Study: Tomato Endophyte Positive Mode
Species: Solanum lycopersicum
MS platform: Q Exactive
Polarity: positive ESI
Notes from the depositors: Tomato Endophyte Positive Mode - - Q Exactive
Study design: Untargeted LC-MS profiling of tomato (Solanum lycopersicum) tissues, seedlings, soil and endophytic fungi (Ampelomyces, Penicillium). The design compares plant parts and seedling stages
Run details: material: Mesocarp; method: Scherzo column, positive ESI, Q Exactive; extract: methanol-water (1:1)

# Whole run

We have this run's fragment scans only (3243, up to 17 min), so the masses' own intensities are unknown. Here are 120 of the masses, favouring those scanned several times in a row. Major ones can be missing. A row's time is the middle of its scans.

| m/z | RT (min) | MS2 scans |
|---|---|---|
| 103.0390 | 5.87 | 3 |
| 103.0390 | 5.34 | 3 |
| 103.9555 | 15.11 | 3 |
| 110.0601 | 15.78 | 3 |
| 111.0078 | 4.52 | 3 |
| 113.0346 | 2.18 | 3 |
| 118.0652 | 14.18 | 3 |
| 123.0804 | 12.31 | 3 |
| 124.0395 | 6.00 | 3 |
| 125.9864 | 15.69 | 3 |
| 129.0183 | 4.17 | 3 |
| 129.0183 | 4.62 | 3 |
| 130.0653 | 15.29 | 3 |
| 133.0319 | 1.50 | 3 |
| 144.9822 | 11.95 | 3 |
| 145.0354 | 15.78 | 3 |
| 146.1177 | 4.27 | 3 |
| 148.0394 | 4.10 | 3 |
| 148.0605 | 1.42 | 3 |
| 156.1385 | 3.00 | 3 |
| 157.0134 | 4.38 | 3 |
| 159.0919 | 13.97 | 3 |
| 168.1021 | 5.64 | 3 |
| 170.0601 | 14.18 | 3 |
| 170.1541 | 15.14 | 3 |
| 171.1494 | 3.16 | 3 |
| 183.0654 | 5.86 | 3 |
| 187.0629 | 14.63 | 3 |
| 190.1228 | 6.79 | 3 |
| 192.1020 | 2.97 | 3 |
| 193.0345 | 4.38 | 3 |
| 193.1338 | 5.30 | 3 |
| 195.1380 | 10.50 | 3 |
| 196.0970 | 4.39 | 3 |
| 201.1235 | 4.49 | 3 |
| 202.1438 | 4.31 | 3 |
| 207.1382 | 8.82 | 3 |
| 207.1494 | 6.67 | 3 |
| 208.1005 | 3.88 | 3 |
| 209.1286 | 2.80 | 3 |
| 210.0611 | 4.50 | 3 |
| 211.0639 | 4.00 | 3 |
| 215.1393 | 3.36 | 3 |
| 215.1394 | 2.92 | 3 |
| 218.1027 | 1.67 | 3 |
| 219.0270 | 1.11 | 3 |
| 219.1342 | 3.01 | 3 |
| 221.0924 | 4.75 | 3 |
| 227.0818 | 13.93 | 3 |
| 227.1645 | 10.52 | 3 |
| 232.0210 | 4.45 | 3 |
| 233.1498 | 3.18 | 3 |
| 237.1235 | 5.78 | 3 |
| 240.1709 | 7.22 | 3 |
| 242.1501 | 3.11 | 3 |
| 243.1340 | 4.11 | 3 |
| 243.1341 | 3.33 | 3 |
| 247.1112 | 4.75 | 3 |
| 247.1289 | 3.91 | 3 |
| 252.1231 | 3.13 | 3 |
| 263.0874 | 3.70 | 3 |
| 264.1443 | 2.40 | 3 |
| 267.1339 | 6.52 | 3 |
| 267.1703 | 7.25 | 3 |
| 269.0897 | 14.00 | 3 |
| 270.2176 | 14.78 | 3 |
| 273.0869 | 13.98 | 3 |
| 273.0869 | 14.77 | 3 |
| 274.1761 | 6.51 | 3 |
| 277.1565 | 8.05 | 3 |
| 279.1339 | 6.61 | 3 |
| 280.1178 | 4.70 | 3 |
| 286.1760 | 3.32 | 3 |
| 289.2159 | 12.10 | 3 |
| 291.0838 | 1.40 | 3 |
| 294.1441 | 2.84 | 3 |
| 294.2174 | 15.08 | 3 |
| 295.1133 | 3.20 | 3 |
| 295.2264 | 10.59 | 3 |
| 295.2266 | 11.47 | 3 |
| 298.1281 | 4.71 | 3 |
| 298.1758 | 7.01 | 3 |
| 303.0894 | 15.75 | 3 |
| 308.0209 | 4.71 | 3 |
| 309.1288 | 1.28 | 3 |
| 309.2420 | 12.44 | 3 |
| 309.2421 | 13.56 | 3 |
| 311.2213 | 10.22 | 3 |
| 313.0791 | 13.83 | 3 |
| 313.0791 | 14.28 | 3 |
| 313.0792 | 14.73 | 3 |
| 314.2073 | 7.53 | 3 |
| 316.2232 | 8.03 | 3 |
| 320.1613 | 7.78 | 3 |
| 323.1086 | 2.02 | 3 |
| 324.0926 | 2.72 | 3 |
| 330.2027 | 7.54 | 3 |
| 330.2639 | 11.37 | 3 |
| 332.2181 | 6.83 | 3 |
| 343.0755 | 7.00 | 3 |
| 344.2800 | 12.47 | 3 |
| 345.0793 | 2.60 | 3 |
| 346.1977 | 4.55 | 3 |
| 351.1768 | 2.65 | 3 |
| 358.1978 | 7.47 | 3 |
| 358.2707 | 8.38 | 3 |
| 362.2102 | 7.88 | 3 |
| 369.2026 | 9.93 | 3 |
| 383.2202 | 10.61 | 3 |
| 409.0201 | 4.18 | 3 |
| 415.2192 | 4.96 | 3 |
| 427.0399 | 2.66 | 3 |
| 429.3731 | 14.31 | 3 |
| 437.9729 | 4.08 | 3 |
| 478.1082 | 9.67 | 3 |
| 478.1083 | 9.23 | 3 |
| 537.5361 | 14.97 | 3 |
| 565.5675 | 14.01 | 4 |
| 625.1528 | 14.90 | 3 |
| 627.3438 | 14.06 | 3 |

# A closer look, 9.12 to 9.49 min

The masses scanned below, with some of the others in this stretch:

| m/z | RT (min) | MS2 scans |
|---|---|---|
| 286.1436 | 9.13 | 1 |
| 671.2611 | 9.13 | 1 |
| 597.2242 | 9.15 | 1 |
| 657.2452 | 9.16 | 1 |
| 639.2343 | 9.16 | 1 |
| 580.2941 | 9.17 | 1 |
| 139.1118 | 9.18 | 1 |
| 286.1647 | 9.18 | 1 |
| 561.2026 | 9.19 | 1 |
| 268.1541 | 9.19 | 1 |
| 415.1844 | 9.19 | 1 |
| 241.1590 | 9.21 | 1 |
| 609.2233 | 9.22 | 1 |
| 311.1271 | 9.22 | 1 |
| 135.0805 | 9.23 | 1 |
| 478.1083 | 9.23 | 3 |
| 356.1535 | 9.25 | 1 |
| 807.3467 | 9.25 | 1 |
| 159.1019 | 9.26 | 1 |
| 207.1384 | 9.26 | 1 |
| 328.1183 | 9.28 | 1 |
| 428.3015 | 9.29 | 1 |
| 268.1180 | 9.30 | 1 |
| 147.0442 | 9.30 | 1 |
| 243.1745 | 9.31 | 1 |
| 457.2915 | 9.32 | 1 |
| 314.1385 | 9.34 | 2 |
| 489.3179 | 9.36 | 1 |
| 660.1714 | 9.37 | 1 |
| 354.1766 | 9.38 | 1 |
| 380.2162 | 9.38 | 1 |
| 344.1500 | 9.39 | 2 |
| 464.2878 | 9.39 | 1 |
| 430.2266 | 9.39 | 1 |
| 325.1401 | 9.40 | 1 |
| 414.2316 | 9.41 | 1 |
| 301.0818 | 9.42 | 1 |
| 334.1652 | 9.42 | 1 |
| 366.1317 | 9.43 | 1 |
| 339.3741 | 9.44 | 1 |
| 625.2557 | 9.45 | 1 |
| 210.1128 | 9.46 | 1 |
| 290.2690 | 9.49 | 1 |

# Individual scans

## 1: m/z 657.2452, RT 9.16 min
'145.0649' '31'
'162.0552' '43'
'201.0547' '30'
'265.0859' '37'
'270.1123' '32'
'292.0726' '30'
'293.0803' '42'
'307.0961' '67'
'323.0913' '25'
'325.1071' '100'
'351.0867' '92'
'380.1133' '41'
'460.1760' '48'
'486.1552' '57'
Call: Likely formula C36H36N2O10 ([M+H]+, ion C36H37N2O10+). (p = 0.99).
Ranked candidates for C36H36N2O10 [M+H]+:
COc1cc(C2Oc3c(OC)cc(C=CC(=O)NCC(O)c4ccc(O)cc4)cc3C2C(=O)NCC(O)c2ccc(O)cc2)ccc1O (in silico), p=0.17
none of these, p=0.83

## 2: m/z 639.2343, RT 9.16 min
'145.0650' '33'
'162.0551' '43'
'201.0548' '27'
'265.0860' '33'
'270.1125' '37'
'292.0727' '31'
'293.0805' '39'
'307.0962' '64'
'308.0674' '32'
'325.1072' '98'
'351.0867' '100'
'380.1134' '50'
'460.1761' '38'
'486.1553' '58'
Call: Elutes with scan 1, and the two masses fit one molecule, C36H36N2O10, as [M+H]+ there and [M+H-H2O]+ here. That would make the ion C36H35N2O9+.
Ranked candidates for C36H34N2O9 [M+H]+:
COc1cc(C2Oc3c(OC)cc(C=CC(=O)NC=Cc4ccc(O)cc4)cc3C2C(=O)NCC(O)c2ccc(O)cc2)ccc1O (in silico), p=0.15
none of these, p=0.85

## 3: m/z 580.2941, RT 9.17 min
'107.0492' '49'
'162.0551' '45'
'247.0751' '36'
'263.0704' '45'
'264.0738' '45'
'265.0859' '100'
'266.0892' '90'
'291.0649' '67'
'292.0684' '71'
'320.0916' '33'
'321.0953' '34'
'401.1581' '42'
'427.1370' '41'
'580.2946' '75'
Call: Likely formula C25H43N5O9 ([M+Na]+, ion C25H43N5NaO9+). (p = 0.88) Class: Polypeptides. A better scan would help confirm this.

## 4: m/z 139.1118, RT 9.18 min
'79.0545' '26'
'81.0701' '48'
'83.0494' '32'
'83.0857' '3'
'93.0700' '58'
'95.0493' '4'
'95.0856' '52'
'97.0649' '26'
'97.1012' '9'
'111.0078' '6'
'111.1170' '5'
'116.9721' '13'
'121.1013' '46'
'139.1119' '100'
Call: Composition C9H15O+; not identified further. (p = 1.00)

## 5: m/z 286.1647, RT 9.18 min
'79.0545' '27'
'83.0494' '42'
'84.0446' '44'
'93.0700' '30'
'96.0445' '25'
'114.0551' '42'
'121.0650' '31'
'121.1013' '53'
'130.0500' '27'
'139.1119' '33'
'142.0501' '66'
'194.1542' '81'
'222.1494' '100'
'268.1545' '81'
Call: Likely formula C14H23NO5 ([M+H]+, ion C14H24NO5+). (p = 0.83) Class: Carboxylic acids and derivatives.

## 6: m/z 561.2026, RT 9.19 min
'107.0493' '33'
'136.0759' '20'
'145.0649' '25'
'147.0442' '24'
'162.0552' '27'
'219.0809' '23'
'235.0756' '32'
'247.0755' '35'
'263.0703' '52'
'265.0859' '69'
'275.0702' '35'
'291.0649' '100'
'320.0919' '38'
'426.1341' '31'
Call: By mass alone: 136.0759 C8H10NO+, 107.0493 C7H7O+. Candidate ion formulas, none certain: C34H29N2O6+, score 0.23. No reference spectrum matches.

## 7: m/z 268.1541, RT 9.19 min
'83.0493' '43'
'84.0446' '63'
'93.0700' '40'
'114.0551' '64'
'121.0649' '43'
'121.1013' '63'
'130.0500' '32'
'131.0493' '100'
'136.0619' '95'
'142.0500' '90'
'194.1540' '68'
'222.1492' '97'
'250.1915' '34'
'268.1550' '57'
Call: Elutes with scan 5, and together they fit one molecule, C14H23NO5, as [M+H]+ there and [M+H-H2O]+ here. That would make the ion C14H22NO4+.

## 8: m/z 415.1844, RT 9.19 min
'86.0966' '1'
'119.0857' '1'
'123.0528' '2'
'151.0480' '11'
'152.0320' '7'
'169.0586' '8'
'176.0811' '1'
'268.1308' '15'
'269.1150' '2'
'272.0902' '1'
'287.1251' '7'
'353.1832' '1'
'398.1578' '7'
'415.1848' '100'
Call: Likely formula C20H28N2O6 ([M+Na]+, ion C20H28N2NaO6+). (p = 0.99).
Ranked candidates for C20H28N2O6 [M+Na]+:
CC(C=CC1(O)C(C)=CC(=O)CC1(C)C)=CC(=O)NC(CCC(N)=O)C(=O)O, p=0.45
none of these, p=0.55

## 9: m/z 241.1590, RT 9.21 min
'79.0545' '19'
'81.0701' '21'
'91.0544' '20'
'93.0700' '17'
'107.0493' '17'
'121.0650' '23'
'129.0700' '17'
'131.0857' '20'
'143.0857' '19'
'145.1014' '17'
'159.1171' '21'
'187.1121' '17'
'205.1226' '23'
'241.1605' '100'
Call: Composition C17H21O+; not identified further. (p = 0.91)

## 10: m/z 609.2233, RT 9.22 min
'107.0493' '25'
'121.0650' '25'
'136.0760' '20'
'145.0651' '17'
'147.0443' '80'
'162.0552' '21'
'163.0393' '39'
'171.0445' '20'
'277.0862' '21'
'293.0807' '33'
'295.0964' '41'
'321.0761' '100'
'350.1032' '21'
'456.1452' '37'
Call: By mass alone: 136.0760 C8H10NO+, 121.0650 C8H9O+, 107.0493 C7H7O+. Candidate ion formulas, none certain: C35H33N2O8+, score 0.18. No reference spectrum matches.

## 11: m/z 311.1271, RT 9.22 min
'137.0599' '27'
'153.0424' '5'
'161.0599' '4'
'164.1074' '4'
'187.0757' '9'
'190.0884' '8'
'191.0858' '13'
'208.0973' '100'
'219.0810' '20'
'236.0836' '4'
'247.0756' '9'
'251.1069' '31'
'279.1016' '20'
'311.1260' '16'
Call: Neutral losses: CH4O to 279.1016, C2H4O2 to 251.1069. Composition C19H19O4+; not identified further. (p = 0.98)

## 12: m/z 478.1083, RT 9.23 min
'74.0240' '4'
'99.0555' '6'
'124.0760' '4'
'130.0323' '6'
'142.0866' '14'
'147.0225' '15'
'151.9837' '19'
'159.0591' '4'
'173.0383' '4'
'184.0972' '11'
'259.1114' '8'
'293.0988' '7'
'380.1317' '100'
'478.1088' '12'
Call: Neutral losses: H3PO4 to 380.1317. By mass alone: 142.0866 C7H12NO2+, 99.0555 C4H7N2O+. No formula scored well. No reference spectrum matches.

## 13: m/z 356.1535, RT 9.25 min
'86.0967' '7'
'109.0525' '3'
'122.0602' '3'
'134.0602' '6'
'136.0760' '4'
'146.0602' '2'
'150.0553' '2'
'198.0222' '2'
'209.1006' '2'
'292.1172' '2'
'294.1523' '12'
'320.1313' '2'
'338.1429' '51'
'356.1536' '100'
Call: Neutral losses: H2O to 338.1429. By mass alone: 136.0760 C8H10NO+, 122.0602 C7H8NO+, 86.0967 C5H12N+. Candidate ion formulas, none certain: C17H26NO5S+, score 0.78. If right, neutral C17H25NO5S, [M+H]+. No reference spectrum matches.

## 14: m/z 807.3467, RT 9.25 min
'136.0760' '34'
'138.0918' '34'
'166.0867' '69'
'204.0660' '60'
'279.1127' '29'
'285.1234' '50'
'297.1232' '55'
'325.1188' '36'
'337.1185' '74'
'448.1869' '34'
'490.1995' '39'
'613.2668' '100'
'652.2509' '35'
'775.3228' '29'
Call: Likely formula C41H50N4O13 ([M+H]+, ion C41H51N4O13+). (p = 0.98). Class: Tetrapyrroles and derivatives.
Ranked candidates for C41H50N4O13 [M+H]+:
C=CC1=C(C)C(Cc2[nH]c(C3c4[nH]c(Cc5[nH]c(C=O)c(C)c5CCOC5OC(CO)C(O)C(O)C5O)c(C)c4C(=O)C3C(=O)OC)c(CCC(=O)O)c2C)NC1=O, p=0.47
none of these, p=0.53

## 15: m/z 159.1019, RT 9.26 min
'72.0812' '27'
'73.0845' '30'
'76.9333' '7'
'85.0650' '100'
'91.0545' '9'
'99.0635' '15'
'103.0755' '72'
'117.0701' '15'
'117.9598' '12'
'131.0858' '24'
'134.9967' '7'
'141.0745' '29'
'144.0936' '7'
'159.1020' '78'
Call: Composition C8H15O3+; not identified further. (p = 0.90).
Ranked candidates for C8H14O3 [M+H]+:
oxolan-2-ylmethyl propanoate, CCC(=O)OCC1CCCO1, p=0.34
3-oxopropyl 3-methylbutanoate, CC(C)CC(=O)OCCC=O, p=0.21
none of these, p=0.45

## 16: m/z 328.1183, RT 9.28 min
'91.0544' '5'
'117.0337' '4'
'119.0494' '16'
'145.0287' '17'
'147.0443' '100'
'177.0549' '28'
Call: Composition C18H18NO5+; not identified further. (p = 1.00)

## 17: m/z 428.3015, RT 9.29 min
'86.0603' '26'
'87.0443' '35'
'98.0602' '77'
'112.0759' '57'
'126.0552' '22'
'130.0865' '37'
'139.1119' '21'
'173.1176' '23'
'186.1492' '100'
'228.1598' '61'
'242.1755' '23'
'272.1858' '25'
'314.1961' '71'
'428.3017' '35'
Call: Best ion formula, uncertain: C23H42NO6+. (p = 0.70)

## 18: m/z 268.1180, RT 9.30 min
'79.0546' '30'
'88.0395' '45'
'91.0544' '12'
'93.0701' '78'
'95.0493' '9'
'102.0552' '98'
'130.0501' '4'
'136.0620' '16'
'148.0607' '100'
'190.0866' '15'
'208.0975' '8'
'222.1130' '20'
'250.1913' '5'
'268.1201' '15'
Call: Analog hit: N-Phenylacetylglutamic acid | O=C(O)CCC(NC(=O)Cc1ccccc1)C(=O)O | [M+H]+ | delta +2.0157 | +H2. (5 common, 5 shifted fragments) Ion C13H18NO5+, neutral C13H17NO5. Treat the relationship as a lead only.

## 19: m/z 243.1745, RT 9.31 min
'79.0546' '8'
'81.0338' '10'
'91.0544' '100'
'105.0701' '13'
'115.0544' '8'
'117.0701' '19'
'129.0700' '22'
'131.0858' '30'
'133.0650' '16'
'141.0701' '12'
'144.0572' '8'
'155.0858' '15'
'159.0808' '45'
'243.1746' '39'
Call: Composition C17H23O+; not identified further. (p = 1.00)

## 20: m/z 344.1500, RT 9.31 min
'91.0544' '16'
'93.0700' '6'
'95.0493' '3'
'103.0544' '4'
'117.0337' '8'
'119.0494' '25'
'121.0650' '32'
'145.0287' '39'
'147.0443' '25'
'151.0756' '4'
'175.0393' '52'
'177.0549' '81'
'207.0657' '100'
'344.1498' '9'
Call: Composition C19H22NO5+; not identified further. (p = 1.00) Class: Cinnamic acids and derivatives.

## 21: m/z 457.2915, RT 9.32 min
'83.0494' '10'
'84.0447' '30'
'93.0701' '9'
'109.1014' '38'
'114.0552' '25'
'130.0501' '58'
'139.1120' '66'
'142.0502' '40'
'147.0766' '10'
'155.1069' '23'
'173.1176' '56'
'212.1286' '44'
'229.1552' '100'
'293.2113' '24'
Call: Best ion formula, uncertain: C23H41N2O7+. Another ion of the same compound would help confirm this. (p = 0.74)

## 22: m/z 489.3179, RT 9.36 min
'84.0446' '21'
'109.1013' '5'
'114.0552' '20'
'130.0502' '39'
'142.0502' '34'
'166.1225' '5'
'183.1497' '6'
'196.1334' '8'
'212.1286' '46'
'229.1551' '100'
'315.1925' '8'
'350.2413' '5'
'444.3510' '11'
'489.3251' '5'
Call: Best ion formula, uncertain: C24H45N2O8+. (p = 0.53)

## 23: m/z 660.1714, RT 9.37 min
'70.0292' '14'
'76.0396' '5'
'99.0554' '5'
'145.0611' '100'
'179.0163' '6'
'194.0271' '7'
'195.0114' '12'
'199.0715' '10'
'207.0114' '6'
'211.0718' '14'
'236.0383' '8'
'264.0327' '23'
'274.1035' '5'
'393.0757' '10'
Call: Likely formula C26H33N3O15S ([M+H]+, ion C26H34N3O15S+). (p = 0.88) Class: Carboxylic acids and derivatives.

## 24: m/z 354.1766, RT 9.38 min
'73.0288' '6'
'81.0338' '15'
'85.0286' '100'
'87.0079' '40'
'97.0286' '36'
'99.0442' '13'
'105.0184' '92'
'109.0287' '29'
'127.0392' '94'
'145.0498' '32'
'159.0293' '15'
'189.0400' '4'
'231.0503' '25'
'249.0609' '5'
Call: Likely formula C14H24O9 ([M+NH4]+, ion C14H28NO9+). (p = 1.00). Class: Fatty Acyls.
Ranked candidates for C14H24O9 [M+NH4]+:
CC(C)CCOC1OC(COC(=O)CC(=O)O)C(O)C(O)C1O (in silico), p=0.07
CCCCCOC1OC(COC(=O)CC(=O)O)C(O)C(O)C1O (in silico), p=0.05
none of these, p=0.88

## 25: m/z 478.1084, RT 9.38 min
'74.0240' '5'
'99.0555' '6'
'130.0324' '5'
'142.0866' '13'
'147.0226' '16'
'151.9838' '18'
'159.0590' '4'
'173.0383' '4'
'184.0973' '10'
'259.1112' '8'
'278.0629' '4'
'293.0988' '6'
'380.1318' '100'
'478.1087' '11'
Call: Neutral losses: H3PO4 to 380.1318. By mass alone: 142.0866 C7H12NO2+, 99.0555 C4H7N2O+. No formula scored well. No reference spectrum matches.

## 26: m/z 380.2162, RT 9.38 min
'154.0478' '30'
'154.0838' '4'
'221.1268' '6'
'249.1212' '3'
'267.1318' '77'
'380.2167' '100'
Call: Likely formula C17H31N3O5 ([M+Na]+, ion C17H31N3NaO5+). (p = 0.82)

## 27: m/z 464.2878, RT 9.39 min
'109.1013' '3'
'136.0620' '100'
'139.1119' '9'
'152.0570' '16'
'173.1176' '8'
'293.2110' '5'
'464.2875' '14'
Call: Likely formula C23H37N5O5 ([M+H]+, ion C23H38N5O5+). (p = 0.72)

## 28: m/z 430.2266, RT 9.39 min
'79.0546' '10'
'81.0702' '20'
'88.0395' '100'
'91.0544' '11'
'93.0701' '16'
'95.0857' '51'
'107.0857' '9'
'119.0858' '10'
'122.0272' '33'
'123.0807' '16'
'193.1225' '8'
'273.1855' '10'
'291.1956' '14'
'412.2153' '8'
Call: Likely formula C21H35NO6S ([M+H]+, ion C21H36NO6S+). (p = 0.84)

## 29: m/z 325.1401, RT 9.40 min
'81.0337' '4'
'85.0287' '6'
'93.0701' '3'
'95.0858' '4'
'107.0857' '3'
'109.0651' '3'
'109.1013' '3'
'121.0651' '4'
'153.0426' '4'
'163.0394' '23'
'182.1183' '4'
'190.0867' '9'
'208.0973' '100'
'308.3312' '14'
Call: Best ion formula, uncertain: C15H21N2O6+. (p = 0.53)

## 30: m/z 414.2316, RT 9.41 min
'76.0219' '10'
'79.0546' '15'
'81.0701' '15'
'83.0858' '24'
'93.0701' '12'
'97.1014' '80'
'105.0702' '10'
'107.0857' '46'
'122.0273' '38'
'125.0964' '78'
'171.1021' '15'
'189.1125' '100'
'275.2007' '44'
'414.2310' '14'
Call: Likely formula C21H35NO5S ([M+H]+, ion C21H36NO5S+). (p = 0.80).
Ranked candidates for C21H35NO5S [M+H]+:
CCC=CCC=CC(CC(=O)CCCCCCCC(=O)O)SCC(N)C(=O)O (in silico), p=0.17
none of these, p=0.83

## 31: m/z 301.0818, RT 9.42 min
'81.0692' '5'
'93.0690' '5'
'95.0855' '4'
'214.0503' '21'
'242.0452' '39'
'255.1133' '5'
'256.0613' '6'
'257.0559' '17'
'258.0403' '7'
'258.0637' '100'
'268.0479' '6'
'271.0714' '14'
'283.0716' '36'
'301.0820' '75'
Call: Best ion formula, uncertain: C15H13N2O5+. (p = 0.51)

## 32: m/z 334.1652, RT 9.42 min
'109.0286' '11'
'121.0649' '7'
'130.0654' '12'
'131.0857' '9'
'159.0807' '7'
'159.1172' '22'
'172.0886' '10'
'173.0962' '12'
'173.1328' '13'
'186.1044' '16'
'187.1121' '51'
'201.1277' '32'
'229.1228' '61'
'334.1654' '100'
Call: Likely formula C18H23NO5 ([M+H]+, ion C18H24NO5+). (p = 0.93) Class: Prenol lipids.

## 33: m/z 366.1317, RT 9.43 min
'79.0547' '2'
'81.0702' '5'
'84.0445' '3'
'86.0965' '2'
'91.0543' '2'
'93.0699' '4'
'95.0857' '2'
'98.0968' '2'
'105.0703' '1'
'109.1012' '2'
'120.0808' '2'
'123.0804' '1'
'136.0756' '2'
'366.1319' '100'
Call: [M+Na]+ of C19H21NO5; best candidate, uncertain: n-feruloyl-3-methoxytyramine, COc1cc(C=CC(=O)NCCc2ccc(O)c(OC)c2)ccc1O. (p = 0.65) Class: Cinnamic acids and derivatives. Another ion of the same compound would help confirm this.

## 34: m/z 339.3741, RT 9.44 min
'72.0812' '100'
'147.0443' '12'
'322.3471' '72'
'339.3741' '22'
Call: Neutral losses: NH3 to 322.3471. Tentatively N'-[(Z)-octadec-9-enyl]butane-1,4-diamine, CCCCCCCCC=CCCCCCCCCNCCCCN or a related isomer (C22H46N2, [M+H]+). (p = 0.68) Class: Organonitrogen compounds.

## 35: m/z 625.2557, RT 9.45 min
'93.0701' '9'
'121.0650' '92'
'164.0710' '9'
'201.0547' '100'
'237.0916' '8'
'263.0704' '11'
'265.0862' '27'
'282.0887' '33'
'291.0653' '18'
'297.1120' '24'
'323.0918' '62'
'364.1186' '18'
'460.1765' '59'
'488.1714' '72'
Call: Tentatively Cannabisin D, COc1cc(C2c3cc(O)c(OC)cc3C=C(C(=O)NCCc3ccc(O)cc3)C2C(=O)NCCc2ccc(O)cc2)ccc1O or a related isomer (C36H36N2O8, [M+H]+). (p = 0.52).
Ranked candidates for C36H36N2O8 [M+H]+:
Cannabisin D, COc1cc(C2c3cc(O)c(OC)cc3C=C(C(=O)NCCc3ccc(O)cc3)C2C(=O)NCCc2ccc(O)cc2)ccc1O, p=0.32
COc1cc(C2c3cc(O)c(OC)cc3C(=CC(=O)NCCc3ccc(O)cc3)C2C(=O)NCCc2ccc(O)cc2)ccc1O, p=0.08
Grossamide or its isomer, COc1cc(C2Oc3c(OC)cc(C=CC(=O)NCCc4ccc(O)cc4)cc3C2C(=O)NCCc2ccc(O)cc2)ccc1O, p=0.06
Heliotropamide, COc1cc(C=C2C(=O)N(CCc3ccc(O)cc3)C(c3ccc(O)c(OC)c3)C2C(=O)NCCc2ccc(O)cc2)ccc1O, p=0.03
COc1cc(C=C(C(=O)NCCc2ccc(O)cc2)C(=Cc2ccc(O)c(OC)c2)C(=O)NCCc2ccc(O)cc2)ccc1O, p=0.03
none of these, p=0.48

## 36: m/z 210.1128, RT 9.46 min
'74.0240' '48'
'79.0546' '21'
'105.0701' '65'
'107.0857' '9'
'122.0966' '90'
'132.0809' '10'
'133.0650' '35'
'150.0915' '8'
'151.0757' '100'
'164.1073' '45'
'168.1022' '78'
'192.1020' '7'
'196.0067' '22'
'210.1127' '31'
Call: Likely formula C11H15NO3 ([M+H]+, ion C11H16NO3+). (p = 0.92). Class: Carboxylic acids and derivatives.
Ranked candidates for C11H15NO3 [M+H]+:
2-acetamido-3-cyclohexa-1,4-dien-1-ylpropanoic acid, CC(=O)NC(CC1=CCC=CC1)C(=O)O, p=0.39
2-acetamido-4-methylideneocta-5,7-dienoic acid, C=CC=CC(=C)CC(NC(C)=O)C(=O)O, p=0.05
none of these, p=0.56

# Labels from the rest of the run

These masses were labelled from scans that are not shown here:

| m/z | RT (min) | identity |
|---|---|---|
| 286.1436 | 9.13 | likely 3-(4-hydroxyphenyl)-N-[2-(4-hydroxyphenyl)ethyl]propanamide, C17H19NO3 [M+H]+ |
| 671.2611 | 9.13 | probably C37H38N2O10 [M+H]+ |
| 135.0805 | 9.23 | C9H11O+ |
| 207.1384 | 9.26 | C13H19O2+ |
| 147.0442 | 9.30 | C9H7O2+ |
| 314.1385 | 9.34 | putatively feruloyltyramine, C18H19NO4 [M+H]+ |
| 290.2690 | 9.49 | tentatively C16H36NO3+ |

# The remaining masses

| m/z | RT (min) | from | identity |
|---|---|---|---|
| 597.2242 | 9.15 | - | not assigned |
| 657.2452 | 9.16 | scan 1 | probably C36H36N2O10 [M+H]+ |
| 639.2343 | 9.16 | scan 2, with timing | probably [M+H-H2O]+ of the molecule that gives 657.2452 (C36H36N2O10) |
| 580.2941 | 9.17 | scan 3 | probably C25H43N5O9 [M+Na]+ |
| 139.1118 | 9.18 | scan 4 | C9H15O+ |
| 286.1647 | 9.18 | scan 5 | probably C14H23NO5 [M+H]+ |
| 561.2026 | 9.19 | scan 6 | not assigned |
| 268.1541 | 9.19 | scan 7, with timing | probably [M+H-H2O]+ of the molecule that gives 286.1647 (C14H23NO5) |
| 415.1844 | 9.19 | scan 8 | probably C20H28N2O6 [M+Na]+ |
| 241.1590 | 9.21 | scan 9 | C17H21O+ |
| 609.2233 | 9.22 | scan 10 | not assigned |
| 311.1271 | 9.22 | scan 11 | C19H19O4+ |
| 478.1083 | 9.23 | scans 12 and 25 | not assigned |
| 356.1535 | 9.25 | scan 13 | not assigned |
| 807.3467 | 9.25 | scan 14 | probably C41H50N4O13 [M+H]+ |
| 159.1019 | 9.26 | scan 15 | C8H15O3+ |
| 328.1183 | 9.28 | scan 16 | C18H18NO5+ |
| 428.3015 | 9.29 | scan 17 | tentatively C23H42NO6+ |
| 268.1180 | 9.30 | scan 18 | probably C13H17NO5 [M+H]+ |
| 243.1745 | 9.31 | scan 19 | C17H23O+ |
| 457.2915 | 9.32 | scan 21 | tentatively C23H41N2O7+ |
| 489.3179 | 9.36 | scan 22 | tentatively C24H45N2O8+ |
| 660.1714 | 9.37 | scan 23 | probably C26H33N3O15S [M+H]+ |
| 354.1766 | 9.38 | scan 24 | probably C14H24O9 [M+NH4]+ |
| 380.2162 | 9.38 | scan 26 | probably C17H31N3O5 [M+Na]+ |
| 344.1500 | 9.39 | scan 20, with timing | probably [M+H]+ of the molecule that gives 366.1317 (tentatively n-feruloyl-3-methoxytyramine) |
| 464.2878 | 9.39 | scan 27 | probably C23H37N5O5 [M+H]+ |
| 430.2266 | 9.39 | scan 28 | probably C21H35NO6S [M+H]+ |
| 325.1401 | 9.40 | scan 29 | tentatively C15H21N2O6+ |
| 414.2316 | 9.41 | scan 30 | probably C21H35NO5S [M+H]+ |
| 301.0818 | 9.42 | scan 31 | tentatively C15H13N2O5+ |
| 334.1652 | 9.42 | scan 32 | probably C18H23NO5 [M+H]+ |
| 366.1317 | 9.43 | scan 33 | tentatively n-feruloyl-3-methoxytyramine, C19H21NO5 [M+Na]+ |
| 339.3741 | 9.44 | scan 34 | tentatively N'-[(Z)-octadec-9-enyl]butane-1,4-diamine or an isomer, C22H46N2 [M+H]+ |
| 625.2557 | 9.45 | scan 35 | tentatively Cannabisin D or an isomer, C36H36N2O8 [M+H]+ |
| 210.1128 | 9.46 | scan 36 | probably C11H15NO3 [M+H]+ |

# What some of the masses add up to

- At 9.16 min, 2 masses probably come from one molecule, C36H36N2O10: 657.2452 [M+H]+ and 639.2343 [M+H-H2O]+.
- At 9.18 min, 2 masses probably come from one molecule, C14H23NO5: 286.1647 [M+H]+ and 268.1541 [M+H-H2O]+.
- At 9.43 min, 2 masses probably come from one molecule, tentatively n-feruloyl-3-methoxytyramine (C19H21NO5): 366.1317 [M+Na]+ and 344.1500 [M+H]+.